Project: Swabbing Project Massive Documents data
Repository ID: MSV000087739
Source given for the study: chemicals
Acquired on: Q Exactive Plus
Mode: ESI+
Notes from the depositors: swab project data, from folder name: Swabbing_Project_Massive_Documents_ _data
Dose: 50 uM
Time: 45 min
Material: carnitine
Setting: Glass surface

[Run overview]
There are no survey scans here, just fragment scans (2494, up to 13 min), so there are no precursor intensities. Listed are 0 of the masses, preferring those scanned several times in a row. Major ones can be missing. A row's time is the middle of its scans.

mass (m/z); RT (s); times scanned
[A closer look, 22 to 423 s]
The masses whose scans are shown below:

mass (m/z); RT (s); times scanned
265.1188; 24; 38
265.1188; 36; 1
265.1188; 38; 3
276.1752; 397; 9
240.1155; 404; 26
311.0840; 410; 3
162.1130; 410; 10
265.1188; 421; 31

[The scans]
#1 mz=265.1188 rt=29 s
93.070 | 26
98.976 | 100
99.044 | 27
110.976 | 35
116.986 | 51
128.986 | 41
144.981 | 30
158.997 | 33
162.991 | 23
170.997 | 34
Composition C13H17N2O4+; not identified further. This scan alone may not settle the call. Much of the strong signal is not assigned to this ion.

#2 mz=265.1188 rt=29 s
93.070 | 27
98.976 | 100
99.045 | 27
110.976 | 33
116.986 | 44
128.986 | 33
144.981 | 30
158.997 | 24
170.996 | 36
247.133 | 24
Composition C13H17N2O4+; not identified further. This scan alone may not settle the call.

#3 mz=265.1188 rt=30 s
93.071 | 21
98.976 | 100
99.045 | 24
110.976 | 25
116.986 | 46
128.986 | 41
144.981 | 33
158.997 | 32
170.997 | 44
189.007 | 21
Composition C13H17N2O4+; not identified further. This scan alone may not settle the call.

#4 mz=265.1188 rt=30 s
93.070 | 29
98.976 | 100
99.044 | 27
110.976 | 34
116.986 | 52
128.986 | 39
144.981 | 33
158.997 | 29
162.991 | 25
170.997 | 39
Composition C13H17N2O4+; not identified further. This scan alone may not settle the call. (p = 0.91).
Peak formulas, by exact mass:
93.070: C7H9+
99.044: C5H7O2+

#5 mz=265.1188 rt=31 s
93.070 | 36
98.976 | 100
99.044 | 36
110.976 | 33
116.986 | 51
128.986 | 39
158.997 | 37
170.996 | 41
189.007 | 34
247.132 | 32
Composition C13H17N2O4+; not identified further. This scan alone may not settle the call. (p = 0.91).
Peak formulas, by exact mass:
93.070: C7H9+
99.044: C5H7O2+

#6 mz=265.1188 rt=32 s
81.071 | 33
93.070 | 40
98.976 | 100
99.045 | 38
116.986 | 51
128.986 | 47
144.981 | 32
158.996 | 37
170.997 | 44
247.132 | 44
Composition C13H17N2O4+; not identified further. This scan alone may not settle the call. (p = 0.91).
Peak formulas, by exact mass:
81.071: C6H9+
93.070: C7H9+
99.045: C5H7O2+

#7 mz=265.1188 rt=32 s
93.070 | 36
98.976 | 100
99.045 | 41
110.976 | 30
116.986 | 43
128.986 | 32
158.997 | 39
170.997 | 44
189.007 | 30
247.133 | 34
Composition C13H17N2O4+; not identified further. This scan alone may not settle the call. (p = 0.91).
Peak formulas, by exact mass:
93.070: C7H9+
99.045: C5H7O2+

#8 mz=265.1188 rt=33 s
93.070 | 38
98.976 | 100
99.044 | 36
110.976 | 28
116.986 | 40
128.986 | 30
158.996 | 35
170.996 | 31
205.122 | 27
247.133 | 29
Composition C13H17N2O4+; not identified further. This scan alone may not settle the call. (p = 0.91).
Peak formulas, by exact mass:
93.070: C7H9+
99.044: C5H7O2+

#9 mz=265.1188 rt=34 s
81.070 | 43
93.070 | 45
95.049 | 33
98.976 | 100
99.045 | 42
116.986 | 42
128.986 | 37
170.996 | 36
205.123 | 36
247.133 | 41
Composition C13H17N2O4+; not identified further. This scan alone may not settle the call. (p = 0.91).
Peak formulas, by exact mass:
81.070: C6H9+
93.070: C7H9+
95.049: C6H7O+
99.045: C5H7O2+

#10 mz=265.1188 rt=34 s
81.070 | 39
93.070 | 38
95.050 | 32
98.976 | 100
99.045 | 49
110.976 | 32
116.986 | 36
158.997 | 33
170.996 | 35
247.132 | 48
Composition C13H17N2O4+; not identified further. This scan alone may not settle the call. (p = 0.91).
Peak formulas, by exact mass:
81.070: C6H9+
93.070: C7H9+
95.050: C6H7O+
99.045: C5H7O2+

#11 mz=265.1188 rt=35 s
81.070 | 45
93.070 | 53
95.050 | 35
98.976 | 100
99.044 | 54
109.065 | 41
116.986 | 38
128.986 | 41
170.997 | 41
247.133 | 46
Composition C13H17N2O4+; not identified further. This scan alone may not settle the call. (p = 0.91).
Peak formulas, by exact mass:
81.070: C6H9+
93.070: C7H9+
95.050: C6H7O+
99.044: C5H7O2+
109.065: C7H9O+

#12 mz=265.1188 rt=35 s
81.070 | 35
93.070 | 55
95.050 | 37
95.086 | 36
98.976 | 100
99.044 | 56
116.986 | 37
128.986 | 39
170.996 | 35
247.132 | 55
Composition C13H17N2O4+; not identified further. This scan alone may not settle the call. (p = 0.91).
Peak formulas, by exact mass:
81.070: C6H9+
93.070: C7H9+
95.050: C6H7O+
95.086: C7H11+
99.044: C5H7O2+

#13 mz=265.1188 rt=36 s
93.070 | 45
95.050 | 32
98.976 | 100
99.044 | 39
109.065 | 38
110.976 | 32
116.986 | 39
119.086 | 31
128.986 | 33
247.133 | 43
Tentative composition C13H17N2O4+. (p = 0.56).
Peak formulas, by exact mass:
93.070: C7H9+
95.050: C6H7O+
99.044: C5H7O2+
109.065: C7H9O+
119.086: C9H11+

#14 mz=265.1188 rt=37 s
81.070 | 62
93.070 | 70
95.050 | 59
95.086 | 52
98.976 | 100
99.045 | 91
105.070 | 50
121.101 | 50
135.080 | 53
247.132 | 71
Composition C13H17N2O4+; not identified further. This scan alone may not settle the call. (p = 0.91).
Peak formulas, by exact mass:
81.070: C6H9+
93.070: C7H9+
95.050: C6H7O+
95.086: C7H11+
99.045: C5H7O2+
105.070: C8H9+
121.101: C9H13+
135.080: C9H11O+

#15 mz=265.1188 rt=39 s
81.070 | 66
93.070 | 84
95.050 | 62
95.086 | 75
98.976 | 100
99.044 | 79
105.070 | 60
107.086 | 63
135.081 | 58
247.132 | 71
Composition C13H17N2O4+; not identified further. This scan alone may not settle the call. (p = 0.91).
Peak formulas, by exact mass:
81.070: C6H9+
93.070: C7H9+
95.050: C6H7O+
95.086: C7H11+
99.044: C5H7O2+
105.070: C8H9+
107.086: C8H11+
135.081: C9H11O+

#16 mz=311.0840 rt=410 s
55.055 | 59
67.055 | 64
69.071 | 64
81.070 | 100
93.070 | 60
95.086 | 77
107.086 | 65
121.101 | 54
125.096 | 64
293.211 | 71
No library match. No confident formula. Small ions: 107.086 C8H11+, 95.086 C7H11+, 93.070 C7H9+, 81.070 C6H9+, 69.071 C5H9+, 67.055 C5H7+, 55.055 C4H7+.

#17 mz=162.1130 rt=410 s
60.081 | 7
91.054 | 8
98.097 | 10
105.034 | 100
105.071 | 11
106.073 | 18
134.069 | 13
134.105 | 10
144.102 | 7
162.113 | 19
Composition C7H16NO3+; not identified further. This scan alone may not settle the call. Much of the strong signal is not assigned to this ion.

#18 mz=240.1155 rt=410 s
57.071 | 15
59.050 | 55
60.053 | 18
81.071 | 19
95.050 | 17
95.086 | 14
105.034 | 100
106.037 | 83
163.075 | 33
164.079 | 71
Ion C13H19ClNO+, likely [M+H]+ of C13H18ClNO; structure open. This scan alone may not settle the call. (p = 0.78).
Peak formulas, by exact mass:
57.071: C4H9+
59.050: C3H7O+
81.071: C6H9+
95.050: C6H7O+
95.086: C7H11+
105.034: C7H5O+

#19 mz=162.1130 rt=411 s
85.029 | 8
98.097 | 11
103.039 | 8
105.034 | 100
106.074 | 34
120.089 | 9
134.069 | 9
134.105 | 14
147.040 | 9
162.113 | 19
Composition C7H16NO3+; not identified further. This scan alone may not settle the call. Much of the strong signal is not assigned to this ion.

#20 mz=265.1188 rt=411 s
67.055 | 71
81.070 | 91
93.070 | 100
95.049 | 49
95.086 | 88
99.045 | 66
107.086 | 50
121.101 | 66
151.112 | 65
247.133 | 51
Composition C13H17N2O4+; not identified further. This scan alone may not settle the call. (p = 0.93).
Peak formulas, by exact mass:
67.055: C5H7+
81.070: C6H9+
93.070: C7H9+
95.049: C6H7O+
95.086: C7H11+
99.045: C5H7O2+
107.086: C8H11+
121.101: C9H13+
151.112: C10H15O+

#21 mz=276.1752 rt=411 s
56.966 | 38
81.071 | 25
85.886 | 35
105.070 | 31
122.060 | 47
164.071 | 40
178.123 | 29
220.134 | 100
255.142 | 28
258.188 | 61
Tentative composition C20H22N+. This scan alone may not settle the call.

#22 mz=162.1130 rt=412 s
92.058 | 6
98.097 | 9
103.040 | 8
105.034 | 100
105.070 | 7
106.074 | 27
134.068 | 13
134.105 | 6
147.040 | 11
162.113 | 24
Composition C7H16NO3+; not identified further. This scan alone may not settle the call. Much of the strong signal is not assigned to this ion.

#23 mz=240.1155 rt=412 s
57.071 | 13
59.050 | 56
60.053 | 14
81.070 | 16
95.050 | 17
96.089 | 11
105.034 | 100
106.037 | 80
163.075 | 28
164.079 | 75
Ion C13H19ClNO+, likely [M+H]+ of C13H18ClNO; structure open. This scan alone may not settle the call. (p = 0.79).
Peak formulas, by exact mass:
57.071: C4H9+
59.050: C3H7O+
81.070: C6H9+
95.050: C6H7O+
105.034: C7H5O+

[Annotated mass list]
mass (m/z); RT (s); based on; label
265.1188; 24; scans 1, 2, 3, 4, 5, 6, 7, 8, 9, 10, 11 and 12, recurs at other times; probably C13H17N2O4+ (the spectrum may be mixed) (perhaps background, or a peak's tail)
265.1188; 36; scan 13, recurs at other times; tentatively C13H17N2O4+ (perhaps background, or a peak's tail)
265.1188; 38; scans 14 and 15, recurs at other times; probably C13H17N2O4+ (perhaps background, or a peak's tail)
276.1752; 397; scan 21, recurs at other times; tentatively C20H22N+ (perhaps background, or a peak's tail)
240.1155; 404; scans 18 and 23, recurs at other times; probably C13H18ClNO [M+H]+ (perhaps background, or a peak's tail)
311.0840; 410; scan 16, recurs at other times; unknown (perhaps background, or a peak's tail)
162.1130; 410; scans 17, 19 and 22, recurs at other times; probably C7H16NO3+ (the spectrum may be mixed) (perhaps background, or a peak's tail)
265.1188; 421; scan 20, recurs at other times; probably C13H17N2O4+ (perhaps background, or a peak's tail)